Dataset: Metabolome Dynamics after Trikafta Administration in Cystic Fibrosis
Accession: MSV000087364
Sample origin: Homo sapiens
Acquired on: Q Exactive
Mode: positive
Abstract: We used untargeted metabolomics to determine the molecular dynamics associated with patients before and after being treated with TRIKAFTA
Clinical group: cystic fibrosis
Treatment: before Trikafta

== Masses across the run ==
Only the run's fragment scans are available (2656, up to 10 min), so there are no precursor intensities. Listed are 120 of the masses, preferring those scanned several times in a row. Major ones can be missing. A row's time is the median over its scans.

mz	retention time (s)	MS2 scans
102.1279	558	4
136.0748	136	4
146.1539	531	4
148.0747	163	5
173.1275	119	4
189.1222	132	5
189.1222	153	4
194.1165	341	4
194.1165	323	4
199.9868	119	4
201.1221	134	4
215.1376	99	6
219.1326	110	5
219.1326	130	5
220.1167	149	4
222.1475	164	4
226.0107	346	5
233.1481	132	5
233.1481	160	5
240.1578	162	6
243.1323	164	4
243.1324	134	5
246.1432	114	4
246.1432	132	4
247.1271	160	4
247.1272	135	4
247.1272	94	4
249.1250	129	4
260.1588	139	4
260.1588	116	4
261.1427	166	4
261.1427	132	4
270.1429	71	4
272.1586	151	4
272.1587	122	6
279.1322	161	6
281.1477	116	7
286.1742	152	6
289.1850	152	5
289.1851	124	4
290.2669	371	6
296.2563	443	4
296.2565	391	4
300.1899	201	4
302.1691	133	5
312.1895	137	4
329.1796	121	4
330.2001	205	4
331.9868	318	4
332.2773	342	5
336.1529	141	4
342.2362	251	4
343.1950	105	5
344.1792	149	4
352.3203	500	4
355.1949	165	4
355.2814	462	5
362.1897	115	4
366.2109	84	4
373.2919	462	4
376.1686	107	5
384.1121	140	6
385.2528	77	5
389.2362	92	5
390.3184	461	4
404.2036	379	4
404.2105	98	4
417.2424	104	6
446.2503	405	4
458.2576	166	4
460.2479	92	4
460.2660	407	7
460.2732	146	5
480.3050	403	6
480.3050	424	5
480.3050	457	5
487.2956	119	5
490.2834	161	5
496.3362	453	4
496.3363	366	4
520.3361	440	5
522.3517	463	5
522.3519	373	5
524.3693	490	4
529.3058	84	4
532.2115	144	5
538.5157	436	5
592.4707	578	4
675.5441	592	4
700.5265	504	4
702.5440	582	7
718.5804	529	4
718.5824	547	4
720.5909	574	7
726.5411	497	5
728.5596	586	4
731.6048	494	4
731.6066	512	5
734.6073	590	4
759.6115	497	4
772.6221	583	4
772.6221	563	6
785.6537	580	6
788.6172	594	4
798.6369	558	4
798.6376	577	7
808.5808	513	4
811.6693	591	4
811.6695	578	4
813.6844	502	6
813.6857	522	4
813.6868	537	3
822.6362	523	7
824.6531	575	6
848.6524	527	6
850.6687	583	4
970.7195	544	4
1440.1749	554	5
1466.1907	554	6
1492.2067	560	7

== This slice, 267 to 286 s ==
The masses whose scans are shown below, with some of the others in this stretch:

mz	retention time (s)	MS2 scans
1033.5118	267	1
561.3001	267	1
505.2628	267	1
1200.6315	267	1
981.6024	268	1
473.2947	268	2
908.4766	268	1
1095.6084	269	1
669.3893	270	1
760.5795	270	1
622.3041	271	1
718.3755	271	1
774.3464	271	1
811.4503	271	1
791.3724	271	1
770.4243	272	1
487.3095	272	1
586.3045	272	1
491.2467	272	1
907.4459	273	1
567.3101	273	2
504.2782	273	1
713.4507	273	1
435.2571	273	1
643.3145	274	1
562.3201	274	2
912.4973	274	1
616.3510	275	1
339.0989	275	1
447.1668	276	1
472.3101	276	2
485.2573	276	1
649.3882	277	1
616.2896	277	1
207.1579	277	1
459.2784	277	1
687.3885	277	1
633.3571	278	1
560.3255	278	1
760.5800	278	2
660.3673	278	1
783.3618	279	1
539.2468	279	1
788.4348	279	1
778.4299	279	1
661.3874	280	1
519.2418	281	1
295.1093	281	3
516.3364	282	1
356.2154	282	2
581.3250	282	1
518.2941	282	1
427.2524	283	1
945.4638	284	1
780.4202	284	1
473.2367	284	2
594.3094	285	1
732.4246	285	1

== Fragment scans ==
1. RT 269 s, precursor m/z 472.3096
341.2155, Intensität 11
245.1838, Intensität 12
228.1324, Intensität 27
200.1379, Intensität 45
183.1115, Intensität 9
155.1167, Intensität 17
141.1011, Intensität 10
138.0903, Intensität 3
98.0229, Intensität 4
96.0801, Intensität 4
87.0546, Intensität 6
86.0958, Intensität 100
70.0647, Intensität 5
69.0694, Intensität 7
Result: Ion C22H42N5O6+, likely [M+H]+ of C22H41N5O6; structure open. Estimated probability 0.99.
Peaks:
- m/z 69.0694 C5H9+
- m/z 70.0647 C4H8N+
- m/z 86.0958 C5H12N+
- m/z 87.0546 C3H7N2O+
- m/z 141.1011 C7H13N2O+
- m/z 155.1167 C8H15N2O+
- m/z 183.1115 C9H15N2O2+
- m/z 200.1379 C9H18N3O2+
- m/z 228.1324 C10H18N3O3+
- m/z 245.1838 C12H25N2O3+
- m/z 341.2155 C16H29N4O4+ (loss of C6H13NO2)

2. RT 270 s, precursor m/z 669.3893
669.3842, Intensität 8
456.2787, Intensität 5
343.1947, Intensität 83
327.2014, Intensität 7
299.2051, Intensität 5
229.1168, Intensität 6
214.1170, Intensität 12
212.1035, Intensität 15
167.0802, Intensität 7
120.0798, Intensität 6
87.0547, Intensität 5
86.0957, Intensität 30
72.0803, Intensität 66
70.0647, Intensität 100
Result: Ion C30H53N8O9+, likely [M+H]+ of C30H52N8O9; structure open. Estimated probability 0.80.
Peaks:
- m/z 70.0647 C4H8N+
- m/z 72.0803 C4H10N+
- m/z 86.0957 C5H12N+
- m/z 87.0547 C3H7N2O+
- m/z 120.0798 C8H10N+
- m/z 167.0802 C8H11N2O2+
- m/z 214.1170 C9H16N3O3+
- m/z 299.2051 C14H27N4O3+
- m/z 456.2787 C21H38N5O6+
- m/z 669.3842 C30H53N8O9+ precursor

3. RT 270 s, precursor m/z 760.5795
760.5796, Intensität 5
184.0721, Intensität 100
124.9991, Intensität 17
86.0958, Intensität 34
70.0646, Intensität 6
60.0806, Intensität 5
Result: Fragments are those of a phosphatidylcholine. Mass fits PC 34:1, C42H82NO8P, as [M+H]+.
Peaks:
- m/z 60.0806 C3H10N+
- m/z 70.0646 C4H8N+
- m/z 86.0958 C5H12N+
- m/z 124.9991 C2H6O4P+
- m/z 184.0721 C5H15NO4P+
- m/z 760.5796 C42H83NO8P+ precursor

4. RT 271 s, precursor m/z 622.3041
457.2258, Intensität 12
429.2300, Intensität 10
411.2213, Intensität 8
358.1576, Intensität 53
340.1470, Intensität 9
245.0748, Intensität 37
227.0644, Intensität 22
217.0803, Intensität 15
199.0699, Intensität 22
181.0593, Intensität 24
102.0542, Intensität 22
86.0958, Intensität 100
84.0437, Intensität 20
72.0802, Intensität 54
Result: Ion C29H44N5O10+, likely [M+H]+ of C29H43N5O10; structure open. Estimated probability 1.00.
Candidates for C29H43N5O10 [M+H]+, with the chance of each:
- CC(C)CC(NC(=O)C(CC(=O)O)NC(=O)C(N)CCC(=O)O)C(=O)NC(C(=O)NC(Cc1ccccc1)C(=O)O)C(C)C (in silico), p=15%
- CCC(C)C(NC(=O)C(CC(=O)O)NC(=O)C(N)CCC(=O)O)C(=O)NC(C(=O)NC(Cc1ccccc1)C(=O)O)C(C)C (in silico), p=6%
- something else, p=79%
Peaks:
- m/z 72.0802 C4H10N+
- m/z 84.0437 C4H6NO+
- m/z 86.0958 C5H12N+
- m/z 102.0542 C4H8NO2+
- m/z 181.0593 C8H9N2O3+
- m/z 199.0699 C8H11N2O4+
- m/z 217.0803 C8H13N2O5+
- m/z 227.0644 C9H11N2O5+
- m/z 245.0748 C9H13N2O6+
- m/z 340.1470 C15H22N3O6+
- m/z 358.1576 C15H24N3O7+
- m/z 429.2300 C19H33N4O7+ (loss of C10H11NO3)
- m/z 457.2258 C20H33N4O8+ (loss of C9H11NO2)

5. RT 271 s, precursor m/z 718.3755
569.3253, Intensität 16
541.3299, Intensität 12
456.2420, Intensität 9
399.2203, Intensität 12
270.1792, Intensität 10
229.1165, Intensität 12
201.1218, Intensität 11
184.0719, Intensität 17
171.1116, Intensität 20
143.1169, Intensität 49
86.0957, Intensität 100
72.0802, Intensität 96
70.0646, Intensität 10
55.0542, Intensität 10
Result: Small ions: 143.1169 C7H15N2O+, 86.0957 C5H12N+, 72.0802 C4H10N+, 70.0646 C4H8N+, 55.0542 C4H7+.

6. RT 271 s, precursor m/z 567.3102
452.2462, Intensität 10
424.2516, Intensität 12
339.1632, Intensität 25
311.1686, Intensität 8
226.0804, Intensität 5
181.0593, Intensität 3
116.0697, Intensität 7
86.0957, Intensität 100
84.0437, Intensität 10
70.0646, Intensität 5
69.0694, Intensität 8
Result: Ion C26H43N6O8+, likely [M+H]+ of C26H42N6O8; structure open. Estimated probability 0.95. Class: Polypeptides.
Candidates for C26H42N6O8 [M+H]+, with the chance of each:
- CCC(C)C(NC(=O)C(CC(N)=O)NC(=O)C1CCC(=O)N1)C(=O)NC(C(=O)N1CCCC1C(=O)O)C(C)CC (in silico), p=14%
- something else, p=86%
Peaks:
- m/z 69.0694 C5H9+
- m/z 70.0646 C4H8N+
- m/z 84.0437 C4H6NO+
- m/z 86.0957 C5H12N+
- m/z 116.0697 C5H10NO2+
- m/z 226.0804 C9H12N3O4+
- m/z 339.1632 C15H23N4O5+
- m/z 424.2516 C20H34N5O5+ (loss of C6H9NO3)
- m/z 452.2462 C21H34N5O6+ (loss of C5H9NO2)

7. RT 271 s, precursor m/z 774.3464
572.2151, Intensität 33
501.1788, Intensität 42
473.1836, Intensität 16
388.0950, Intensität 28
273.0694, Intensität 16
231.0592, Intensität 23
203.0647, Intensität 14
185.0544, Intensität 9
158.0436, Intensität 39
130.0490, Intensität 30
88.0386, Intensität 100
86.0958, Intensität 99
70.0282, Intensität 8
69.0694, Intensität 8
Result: Ion C32H52N7O15+, likely [M+H]+ of C32H51N7O15; structure open. Estimated probability 0.87.
Peaks:
- m/z 69.0694 C5H9+
- m/z 70.0282 C3H4NO+
- m/z 86.0958 C5H12N+
- m/z 88.0386 C3H6NO2+
- m/z 130.0490 C5H8NO3+
- m/z 158.0436 C6H8NO4+
- m/z 185.0544 C7H9N2O4+
- m/z 203.0647 C7H11N2O5+
- m/z 231.0592 C8H11N2O6+
- m/z 273.0694 C10H13N2O7+
- m/z 572.2151 C23H34N5O12+

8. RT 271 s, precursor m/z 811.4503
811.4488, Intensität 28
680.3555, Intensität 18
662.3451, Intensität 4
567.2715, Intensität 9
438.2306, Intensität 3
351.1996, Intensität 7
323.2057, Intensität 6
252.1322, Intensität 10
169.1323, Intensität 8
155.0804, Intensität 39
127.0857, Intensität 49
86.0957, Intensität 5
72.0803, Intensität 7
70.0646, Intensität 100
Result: Best ion formula, uncertain: C37H63N8O12+. Estimated probability 0.65.
Peaks:
- m/z 70.0646 C4H8N+
- m/z 72.0803 C4H10N+
- m/z 86.0957 C5H12N+
- m/z 127.0857 C6H11N2O+
- m/z 155.0804 C7H11N2O2+
- m/z 169.1323 C9H17N2O+
- m/z 252.1322 C12H18N3O3+
- m/z 811.4488 C37H63N8O12+ precursor

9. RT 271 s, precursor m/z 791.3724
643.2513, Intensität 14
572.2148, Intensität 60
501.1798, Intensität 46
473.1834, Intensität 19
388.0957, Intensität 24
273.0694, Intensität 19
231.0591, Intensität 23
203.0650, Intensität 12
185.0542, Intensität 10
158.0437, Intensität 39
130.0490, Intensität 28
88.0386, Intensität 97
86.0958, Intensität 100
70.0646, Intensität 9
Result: Elutes with scan 7, and the two masses fit one molecule, C32H51N7O15, as [M+H]+ there and [M+NH4]+ here. That would make the ion C32H55N8O15+.
Peaks:
- m/z 70.0646 C4H8N+
- m/z 86.0958 C5H12N+
- m/z 88.0386 C3H6NO2+
- m/z 130.0490 C5H8NO3+
- m/z 158.0437 C6H8NO4+
- m/z 185.0542 C7H9N2O4+
- m/z 203.0650 C7H11N2O5+
- m/z 231.0591 C8H11N2O6+
- m/z 273.0694 C10H13N2O7+
- m/z 572.2148 C23H34N5O12+

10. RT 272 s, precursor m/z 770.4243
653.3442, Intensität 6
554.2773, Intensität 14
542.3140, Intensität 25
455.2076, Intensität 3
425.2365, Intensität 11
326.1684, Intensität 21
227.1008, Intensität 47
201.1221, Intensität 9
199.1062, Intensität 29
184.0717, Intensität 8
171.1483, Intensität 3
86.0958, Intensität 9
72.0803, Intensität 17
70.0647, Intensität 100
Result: Ion C35H60N7O12+, likely [M+H]+ of C35H59N7O12; structure open. Estimated probability 0.95.
Peaks:
- m/z 70.0647 C4H8N+
- m/z 72.0803 C4H10N+
- m/z 86.0958 C5H12N+
- m/z 199.1062 C9H15N2O3+
- m/z 201.1221 C9H17N2O3+
- m/z 227.1008 C10H15N2O4+
- m/z 554.2773 C25H40N5O9+
- m/z 653.3442 C30H49N6O10+ (loss of C5H11NO2)

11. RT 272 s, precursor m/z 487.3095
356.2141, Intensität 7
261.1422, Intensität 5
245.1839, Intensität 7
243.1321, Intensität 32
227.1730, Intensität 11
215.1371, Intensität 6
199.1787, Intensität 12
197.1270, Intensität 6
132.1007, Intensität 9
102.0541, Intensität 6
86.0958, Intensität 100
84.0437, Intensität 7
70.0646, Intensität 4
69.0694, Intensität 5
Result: Ion C23H43N4O7+, likely [M+H]+ of C23H42N4O7; structure open. Estimated probability 0.94.
Candidates for C23H42N4O7 [M+H]+, with the chance of each:
- CCC(C)C(N)C(=O)NC(CCC(=O)O)C(=O)NC(C(=O)NC(CC(C)C)C(=O)O)C(C)CC (in silico), p=6%
- CCC(C)C(N)C(=O)NC(CCC(=O)O)C(=O)NC(C(=O)NC(C(=O)O)C(C)CC)C(C)CC (in silico), p=5%
- something else, p=89%
Peaks:
- m/z 69.0694 C5H9+
- m/z 70.0646 C4H8N+
- m/z 84.0437 C4H6NO+
- m/z 86.0958 C5H12N+
- m/z 102.0541 C4H8NO2+
- m/z 132.1007 C6H14NO2+
- m/z 197.1270 C10H17N2O2+
- m/z 199.1787 C11H23N2O+
- m/z 215.1371 C10H19N2O3+
- m/z 227.1730 C12H23N2O2+
- m/z 243.1321 C11H19N2O4+
- m/z 245.1839 C12H25N2O3+
- m/z 261.1422 C11H21N2O5+
- m/z 356.2141 C17H30N3O5+ (loss of C6H13NO2)

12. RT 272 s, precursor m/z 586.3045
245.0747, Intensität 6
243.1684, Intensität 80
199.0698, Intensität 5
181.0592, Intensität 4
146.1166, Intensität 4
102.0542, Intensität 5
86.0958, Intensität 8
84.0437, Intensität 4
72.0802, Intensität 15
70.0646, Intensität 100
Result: The ion is C26H44N5O10+. Estimated probability 0.98. Class: Polypeptides.
Peaks:
- m/z 70.0646 C4H8N+
- m/z 72.0802 C4H10N+
- m/z 84.0437 C4H6NO+
- m/z 86.0958 C5H12N+
- m/z 102.0542 C4H8NO2+
- m/z 146.1166 C7H16NO2+
- m/z 181.0592 C8H9N2O3+
- m/z 199.0698 C8H11N2O4+
- m/z 243.1684 C12H23N2O3+
- m/z 245.0747 C9H13N2O6+

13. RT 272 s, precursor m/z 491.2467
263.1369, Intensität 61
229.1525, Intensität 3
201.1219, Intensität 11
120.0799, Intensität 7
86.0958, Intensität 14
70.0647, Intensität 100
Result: The ion is C24H35N4O7+. Estimated probability 1.00.
Peaks:
- m/z 70.0647 C4H8N+
- m/z 86.0958 C5H12N+
- m/z 120.0799 C8H10N+
- m/z 201.1219 C9H17N2O3+
- m/z 263.1369 C14H19N2O3+

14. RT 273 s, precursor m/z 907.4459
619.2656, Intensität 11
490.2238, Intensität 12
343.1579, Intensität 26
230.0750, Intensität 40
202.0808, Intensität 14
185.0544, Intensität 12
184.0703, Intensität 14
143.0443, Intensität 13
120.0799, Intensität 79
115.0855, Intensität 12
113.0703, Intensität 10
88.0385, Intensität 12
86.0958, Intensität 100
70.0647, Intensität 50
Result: Ion C40H63N10O14+, likely [M+H]+ of C40H62N10O14; structure open. Estimated probability 0.77. Class: Carboxylic acids and derivatives.
Peaks:
- m/z 70.0647 C4H8N+
- m/z 86.0958 C5H12N+
- m/z 88.0385 C3H6NO2+
- m/z 113.0703 C5H9N2O+
- m/z 115.0855 C5H11N2O+
- m/z 120.0799 C8H10N+
- m/z 143.0443 C5H7N2O3+
- m/z 184.0703 C7H10N3O3+
- m/z 185.0544 C7H9N2O4+
- m/z 202.0808 C7H12N3O4+
- m/z 230.0750 C8H12N3O5+

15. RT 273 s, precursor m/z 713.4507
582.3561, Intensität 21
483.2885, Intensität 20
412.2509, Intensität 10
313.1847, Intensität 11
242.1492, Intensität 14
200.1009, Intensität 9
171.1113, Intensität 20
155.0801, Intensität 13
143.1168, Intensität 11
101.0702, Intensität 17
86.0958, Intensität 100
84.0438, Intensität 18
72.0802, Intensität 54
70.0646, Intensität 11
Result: Best ion formula, uncertain: C33H61N8O9+. Estimated probability 0.53.
Peaks:
- m/z 70.0646 C4H8N+
- m/z 72.0802 C4H10N+
- m/z 84.0438 C4H6NO+
- m/z 86.0958 C5H12N+
- m/z 101.0702 C4H9N2O+
- m/z 143.1168 C7H15N2O+
- m/z 155.0801 C7H11N2O2+
- m/z 171.1113 C8H15N2O2+
- m/z 200.1009 C8H14N3O3+
- m/z 483.2885 C22H39N6O6+
- m/z 582.3561 C27H48N7O7+ (loss of C6H13NO2)

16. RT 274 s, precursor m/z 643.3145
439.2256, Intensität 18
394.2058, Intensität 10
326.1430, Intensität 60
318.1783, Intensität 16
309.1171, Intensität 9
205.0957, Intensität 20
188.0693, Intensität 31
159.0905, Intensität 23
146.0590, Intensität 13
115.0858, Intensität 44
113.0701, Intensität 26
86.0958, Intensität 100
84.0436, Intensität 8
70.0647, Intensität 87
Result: Ion C30H43N8O8+, likely [M+H]+ of C30H42N8O8; structure open. Estimated probability 0.89. Class: Polypeptides.
Peaks:
- m/z 70.0647 C4H8N+
- m/z 84.0436 C4H6NO+
- m/z 86.0958 C5H12N+
- m/z 113.0701 C5H9N2O+
- m/z 115.0858 C5H11N2O+
- m/z 146.0590 C9H8NO+
- m/z 159.0905 C10H11N2+
- m/z 188.0693 C11H10NO2+
- m/z 205.0957 C11H13N2O2+
- m/z 318.1783 C17H24N3O3+
- m/z 326.1430 C13H20N5O5+
- m/z 394.2058 C18H28N5O5+
- m/z 439.2256 C19H31N6O6+

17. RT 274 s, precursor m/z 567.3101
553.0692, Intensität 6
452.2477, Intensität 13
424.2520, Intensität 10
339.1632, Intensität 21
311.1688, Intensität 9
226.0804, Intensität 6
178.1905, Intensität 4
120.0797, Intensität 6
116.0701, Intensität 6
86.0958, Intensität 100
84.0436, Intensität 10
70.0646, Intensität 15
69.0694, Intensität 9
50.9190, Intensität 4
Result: Ion C26H43N6O8+, likely [M+H]+ of C26H42N6O8; structure open. Estimated probability 0.94. Class: Polypeptides.
Candidates for C26H42N6O8 [M+H]+, with the chance of each:
- CCC(C)C(NC(=O)C(CC(N)=O)NC(=O)C1CCC(=O)N1)C(=O)NC(C(=O)N1CCCC1C(=O)O)C(C)CC (in silico), p=14%
- something else, p=86%
Peaks:
- m/z 69.0694 C5H9+
- m/z 70.0646 C4H8N+
- m/z 84.0436 C4H6NO+
- m/z 86.0958 C5H12N+
- m/z 116.0701 C5H10NO2+
- m/z 120.0797 C8H10N+
- m/z 226.0804 C9H12N3O4+
- m/z 339.1632 C15H23N4O5+
- m/z 424.2520 C20H34N5O5+ (loss of C6H9NO3)
- m/z 452.2477 C21H34N5O6+ (loss of C5H9NO2)

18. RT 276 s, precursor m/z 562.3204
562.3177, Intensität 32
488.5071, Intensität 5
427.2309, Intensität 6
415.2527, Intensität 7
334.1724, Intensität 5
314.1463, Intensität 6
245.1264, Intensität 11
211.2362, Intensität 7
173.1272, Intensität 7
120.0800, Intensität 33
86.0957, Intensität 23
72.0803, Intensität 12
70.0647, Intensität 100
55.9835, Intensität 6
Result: Ion C28H44N5O7+, likely [M+H]+ of C28H43N5O7; structure open. Estimated probability 0.95. Class: Polypeptides.
Candidates for C28H43N5O7 [M+H]+, with the chance of each:
- CCC(C)C(NC(=O)C(CO)NC(=O)C1CCCN1C(=O)C(N)Cc1ccccc1)C(=O)NC(C(=O)O)C(C)C (in silico), p=19%
- something else, p=81%
Peaks:
- m/z 70.0647 C4H8N+
- m/z 72.0803 C4H10N+
- m/z 86.0957 C5H12N+
- m/z 120.0800 C8H10N+
- m/z 173.1272 C8H17N2O2+
- m/z 245.1264 C14H17N2O2+
- m/z 314.1463 C17H20N3O3+
- m/z 334.1724 C17H24N3O4+
- m/z 415.2527 C19H35N4O6+ (loss of C9H9NO)
- m/z 427.2309 C23H31N4O4+ (loss of C5H13NO3)
- m/z 562.3177 C28H44N5O7+ precursor

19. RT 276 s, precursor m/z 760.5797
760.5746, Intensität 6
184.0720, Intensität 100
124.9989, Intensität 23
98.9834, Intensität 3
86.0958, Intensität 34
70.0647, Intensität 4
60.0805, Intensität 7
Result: Lipid: PC 34:1 (C42H82NO8P, [M+H]+).
Peaks:
- m/z 60.0805 C3H10N+
- m/z 86.0958 C5H12N+
- m/z 124.9989 C2H6O4P+
- m/z 184.0720 C5H15NO4P+
- m/z 760.5746 C42H83NO8P+ precursor

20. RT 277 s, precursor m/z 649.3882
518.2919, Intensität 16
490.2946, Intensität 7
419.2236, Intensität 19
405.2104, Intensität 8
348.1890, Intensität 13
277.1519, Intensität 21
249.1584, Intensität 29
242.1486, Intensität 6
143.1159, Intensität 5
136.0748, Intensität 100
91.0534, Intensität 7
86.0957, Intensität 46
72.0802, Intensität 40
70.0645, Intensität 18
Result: [M+H]+ of C32H52N6O8; a weak lead is CC(C)CC(NC(=O)C(NC(=O)C(C)NC(=O)C(C)NC(=O)C(CC(C)C)NC(=O)C(N)Cc1ccc(O)cc1)C(C)C)C(=O)O or something close to it. Estimated probability 0.52.
Candidates for C32H52N6O8 [M+H]+, with the chance of each:
- CC(C)CC(NC(=O)C(NC(=O)C(C)NC(=O)C(C)NC(=O)C(CC(C)C)NC(=O)C(N)Cc1ccc(O)cc1)C(C)C)C(=O)O, p=27%
- something else, p=73%
Peaks:
- m/z 70.0645 C4H8N+
- m/z 72.0802 C4H10N+
- m/z 86.0957 C5H12N+
- m/z 91.0534 C7H7+
- m/z 136.0748 C8H10NO+
- m/z 242.1486 C11H20N3O3+
- m/z 249.1584 C14H21N2O2+
- m/z 277.1519 C15H21N2O3+
- m/z 348.1890 C18H26N3O4+
- m/z 405.2104 C20H29N4O5+
- m/z 518.2919 C26H40N5O6+ (loss of C6H13NO2)

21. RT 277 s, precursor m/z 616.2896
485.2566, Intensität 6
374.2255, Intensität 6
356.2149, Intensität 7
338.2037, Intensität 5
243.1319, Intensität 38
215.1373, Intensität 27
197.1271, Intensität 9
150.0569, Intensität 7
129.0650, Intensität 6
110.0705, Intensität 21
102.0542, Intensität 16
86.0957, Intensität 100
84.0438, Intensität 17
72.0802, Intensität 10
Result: Best ion formula, uncertain: C28H43N5NaO9+. This ion alone may not settle the call. Estimated probability 0.66.
Peaks:
- m/z 72.0802 C4H10N+
- m/z 84.0438 C4H6NO+
- m/z 86.0957 C5H12N+
- m/z 102.0542 C4H8NO2+
- m/z 110.0705 C5H8N3+
- m/z 129.0650 C5H9N2O2+
- m/z 197.1271 C10H17N2O2+
- m/z 215.1373 C10H19N2O3+
- m/z 243.1319 C11H19N2O4+

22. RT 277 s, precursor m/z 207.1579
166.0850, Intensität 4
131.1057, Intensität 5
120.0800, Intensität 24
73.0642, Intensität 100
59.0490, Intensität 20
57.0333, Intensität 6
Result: Candidate ion formulas, none certain: C10H23O4+ 0.67. The first would be C10H22O4 as [M+H]+. Assuming C10H23O4+: assigned product ions: 131.1057 C7H15O2+, 73.0642 C4H9O+, 59.0490 C3H7O+, 57.0333 C3H5O+.

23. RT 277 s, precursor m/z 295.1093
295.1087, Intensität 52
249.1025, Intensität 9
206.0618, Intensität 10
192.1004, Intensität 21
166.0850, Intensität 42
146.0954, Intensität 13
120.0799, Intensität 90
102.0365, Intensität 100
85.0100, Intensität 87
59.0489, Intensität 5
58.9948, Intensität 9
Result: Ion C14H19N2O3S+, likely [M+H]+ of C14H18N2O3S; structure open. Estimated probability 0.92. Class: Carboxylic acids and derivatives.
Candidates for C14H18N2O3S [M+H]+, with the chance of each:
- CC1NC(C(=O)NC(Cc2ccccc2)C(=O)O)CS1, p=20%
- something else, p=80%
Peaks:
- m/z 58.9948 C2H3S+
- m/z 59.0489 C3H7O+
- m/z 85.0100 C4H5S+
- m/z 102.0365 C4H8NS+ (loss of C10H11NO3)
- m/z 120.0799 C8H10N+ (loss of C6H9NO3S)
- m/z 146.0954 C10H12N+ (loss of C4H7NO3S)
- m/z 166.0850 C9H12NO2+ (loss of C5H7NOS)
- m/z 192.1004 C11H14NO2+ (loss of C3H5NOS)
- m/z 206.0618 C11H12NOS+ (loss of C3H7NO2)
- m/z 249.1025 C13H17N2OS+ (loss of CH2O2)
- m/z 295.1087 C14H19N2O3S+ precursor

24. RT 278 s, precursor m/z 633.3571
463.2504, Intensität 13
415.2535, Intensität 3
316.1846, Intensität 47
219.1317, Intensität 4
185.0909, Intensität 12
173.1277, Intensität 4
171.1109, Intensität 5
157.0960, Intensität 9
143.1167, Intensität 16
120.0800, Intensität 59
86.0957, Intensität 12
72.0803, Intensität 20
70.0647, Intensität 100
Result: Ion C31H49N6O8+, likely [M+H]+ of C31H48N6O8; structure open. Estimated probability 0.86. Class: Polypeptides.
Candidates for C31H48N6O8 [M+H]+, with the chance of each:
- CCC(C)C(NC(=O)C(CO)NC(=O)C1CCCN1C(=O)C(Cc1ccccc1)NC(=O)C(NC(=O)C(C)N)C(C)C)C(=O)O, p=10%
- CC(C)CC(NC(=O)C(CO)NC(=O)C1CCCN1C(=O)C(Cc1ccccc1)NC(=O)C(NC(=O)C(C)N)C(C)C)C(=O)O (in silico), p=4%
- something else, p=86%
Peaks:
- m/z 70.0647 C4H8N+
- m/z 72.0803 C4H10N+
- m/z 86.0957 C5H12N+
- m/z 120.0800 C8H10N+
- m/z 143.1167 C7H15N2O+
- m/z 157.0960 C7H13N2O2+
- m/z 171.1109 C8H15N2O2+
- m/z 173.1277 C8H17N2O2+
- m/z 185.0909 C8H13N2O3+
- m/z 219.1317 C9H19N2O4+
- m/z 316.1846 C14H26N3O5+
- m/z 463.2504 C23H35N4O6+ (loss of C8H14N2O2)

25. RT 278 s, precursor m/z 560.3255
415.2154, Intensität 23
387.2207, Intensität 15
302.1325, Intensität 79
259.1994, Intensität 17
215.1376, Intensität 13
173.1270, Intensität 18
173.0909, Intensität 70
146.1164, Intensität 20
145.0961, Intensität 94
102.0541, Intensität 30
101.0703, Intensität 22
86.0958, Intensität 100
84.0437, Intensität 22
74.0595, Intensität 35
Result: [M+H]+ of C25H45N5O9; a weak lead is CCC(C)C(NC(=O)C(CC(C)C)NC(=O)C(N)CO)C(=O)NC(CC(=O)O)C(=O)NC(CC(C)C)C(=O)O or something close to it. This scan alone may not settle the call. Estimated probability 0.51.
Peaks:
- m/z 74.0595 C3H8NO+
- m/z 84.0437 C4H6NO+
- m/z 86.0958 C5H12N+
- m/z 101.0703 C4H9N2O+
- m/z 102.0541 C4H8NO2+
- m/z 145.0961 C6H13N2O2+
- m/z 146.1164 C7H16NO2+
- m/z 173.0909 C7H13N2O3+
- m/z 173.1270 C8H17N2O2+
- m/z 215.1376 C10H19N2O3+
- m/z 259.1994 C13H27N2O3+
- m/z 302.1325 C12H20N3O6+
- m/z 387.2207 C17H31N4O6+ (loss of C8H15NO3)
- m/z 415.2154 C18H31N4O7+ (loss of C7H15NO2)

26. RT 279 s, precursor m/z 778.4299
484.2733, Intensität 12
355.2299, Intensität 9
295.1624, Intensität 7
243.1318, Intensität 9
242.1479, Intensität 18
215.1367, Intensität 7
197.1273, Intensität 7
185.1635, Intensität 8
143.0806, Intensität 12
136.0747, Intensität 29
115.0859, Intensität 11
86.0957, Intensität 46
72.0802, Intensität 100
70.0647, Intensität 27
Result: Best ion formula, uncertain: C37H60N7O11+. Estimated probability 0.60.
Peaks:
- m/z 70.0647 C4H8N+
- m/z 72.0802 C4H10N+
- m/z 86.0957 C5H12N+
- m/z 115.0859 C5H11N2O+
- m/z 136.0747 C8H10NO+
- m/z 143.0806 C6H11N2O2+
- m/z 185.1635 C10H21N2O+
- m/z 197.1273 C10H17N2O2+
- m/z 215.1367 C10H19N2O3+
- m/z 242.1479 C11H20N3O3+
- m/z 243.1318 C11H19N2O4+
- m/z 295.1624 C15H23N2O4+

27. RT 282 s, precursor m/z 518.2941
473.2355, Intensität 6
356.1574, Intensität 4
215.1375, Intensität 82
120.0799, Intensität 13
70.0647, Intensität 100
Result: Best ion formula, uncertain: C26H40N5O6+. Estimated probability 0.65.
Peaks:
- m/z 70.0647 C4H8N+
- m/z 120.0799 C8H10N+
- m/z 215.1375 C10H19N2O3+
- m/z 473.2355 C24H33N4O6+ (loss of C2H7N)

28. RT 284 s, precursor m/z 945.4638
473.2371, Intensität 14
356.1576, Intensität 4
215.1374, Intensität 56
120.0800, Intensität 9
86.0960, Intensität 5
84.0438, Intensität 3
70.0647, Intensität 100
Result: Ion C48H65N8O12+, likely [2M+H]+ of C24H32N4O6; structure open. This ion alone may not settle the call. Estimated probability 0.86.
Peaks:
- m/z 70.0647 C4H8N+
- m/z 86.0960 C5H12N+
- m/z 120.0800 C8H10N+
- m/z 215.1374 C10H19N2O3+

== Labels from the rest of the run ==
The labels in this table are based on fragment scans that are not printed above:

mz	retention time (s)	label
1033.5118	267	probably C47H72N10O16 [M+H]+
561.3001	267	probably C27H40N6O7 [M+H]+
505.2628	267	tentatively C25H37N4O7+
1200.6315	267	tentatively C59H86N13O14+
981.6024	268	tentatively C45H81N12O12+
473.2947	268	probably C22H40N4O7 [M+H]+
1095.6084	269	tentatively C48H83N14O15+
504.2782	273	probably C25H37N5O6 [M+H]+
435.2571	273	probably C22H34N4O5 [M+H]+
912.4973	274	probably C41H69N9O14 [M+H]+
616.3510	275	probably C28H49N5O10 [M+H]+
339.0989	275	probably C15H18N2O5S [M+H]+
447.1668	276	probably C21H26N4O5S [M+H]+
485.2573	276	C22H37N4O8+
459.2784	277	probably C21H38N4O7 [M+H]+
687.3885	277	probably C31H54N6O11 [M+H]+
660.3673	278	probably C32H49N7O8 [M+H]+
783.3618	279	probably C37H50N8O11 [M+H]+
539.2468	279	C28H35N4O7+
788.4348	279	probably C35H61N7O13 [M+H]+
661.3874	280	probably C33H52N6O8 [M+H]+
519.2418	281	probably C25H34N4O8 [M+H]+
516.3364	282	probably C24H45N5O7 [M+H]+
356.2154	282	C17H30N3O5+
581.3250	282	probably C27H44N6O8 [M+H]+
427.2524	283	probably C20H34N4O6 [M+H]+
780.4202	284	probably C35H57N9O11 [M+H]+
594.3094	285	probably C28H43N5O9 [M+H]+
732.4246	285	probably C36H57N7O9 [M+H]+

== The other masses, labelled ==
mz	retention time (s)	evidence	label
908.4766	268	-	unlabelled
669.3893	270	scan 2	probably C30H52N8O9 [M+H]+
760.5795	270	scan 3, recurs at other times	PC 34:1, C42H82NO8P [M+H]+ (perhaps background, or a peak's tail)
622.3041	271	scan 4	probably C29H43N5O10 [M+H]+
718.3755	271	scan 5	unlabelled
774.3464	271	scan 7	probably C32H51N7O15 [M+H]+
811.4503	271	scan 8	tentatively C37H63N8O12+
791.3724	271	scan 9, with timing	probably [M+NH4]+ of the molecule that gives 774.3464 (C32H51N7O15)
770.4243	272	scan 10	probably C35H59N7O12 [M+H]+
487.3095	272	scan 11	probably C23H42N4O7 [M+H]+
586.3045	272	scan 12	C26H44N5O10+
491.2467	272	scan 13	C24H35N4O7+
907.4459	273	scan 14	probably C40H62N10O14 [M+H]+
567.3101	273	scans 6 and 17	probably C26H42N6O8 [M+H]+
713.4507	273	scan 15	tentatively C33H61N8O9+
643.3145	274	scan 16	probably C30H42N8O8 [M+H]+
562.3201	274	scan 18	probably C28H43N5O7 [M+H]+
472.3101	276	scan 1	probably C22H41N5O6 [M+H]+
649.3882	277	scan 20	tentatively CC(C)CC(NC(=O)C(NC(=O)C(C)NC(=O)C(C)NC(=O)C(CC(C)C)NC(=O)C(N)Cc1ccc(O)cc1)C(C)C)C(=O)O or an isomer, C32H52N6O8 [M+H]+
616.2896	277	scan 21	tentatively C28H43N5NaO9+
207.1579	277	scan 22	unlabelled
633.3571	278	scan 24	probably C31H48N6O8 [M+H]+
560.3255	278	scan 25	tentatively CCC(C)C(NC(=O)C(CC(C)C)NC(=O)C(N)CO)C(=O)NC(CC(=O)O)C(=O)NC(CC(C)C)C(=O)O or an isomer, C25H45N5O9 [M+H]+
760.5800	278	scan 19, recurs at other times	PC 34:1, C42H82NO8P [M+H]+ (perhaps background, or a peak's tail)
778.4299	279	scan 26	tentatively C37H60N7O11+
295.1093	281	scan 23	probably C14H18N2O3S [M+H]+
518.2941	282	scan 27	tentatively C26H40N5O6+
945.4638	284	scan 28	probably C24H32N4O6 [2M+H]+
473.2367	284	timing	probably [M+H]+ of the molecule that gives 945.4638 (C24H32N4O6)

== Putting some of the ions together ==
- At 271 s, 2 masses probably come from one molecule, C32H51N7O15: 774.3464 [M+H]+ and 791.3724 [M+NH4]+.
- At 284 s, 2 masses probably come from one molecule, C24H32N4O6: 945.4638 [2M+H]+ and 473.2367 [M+H]+.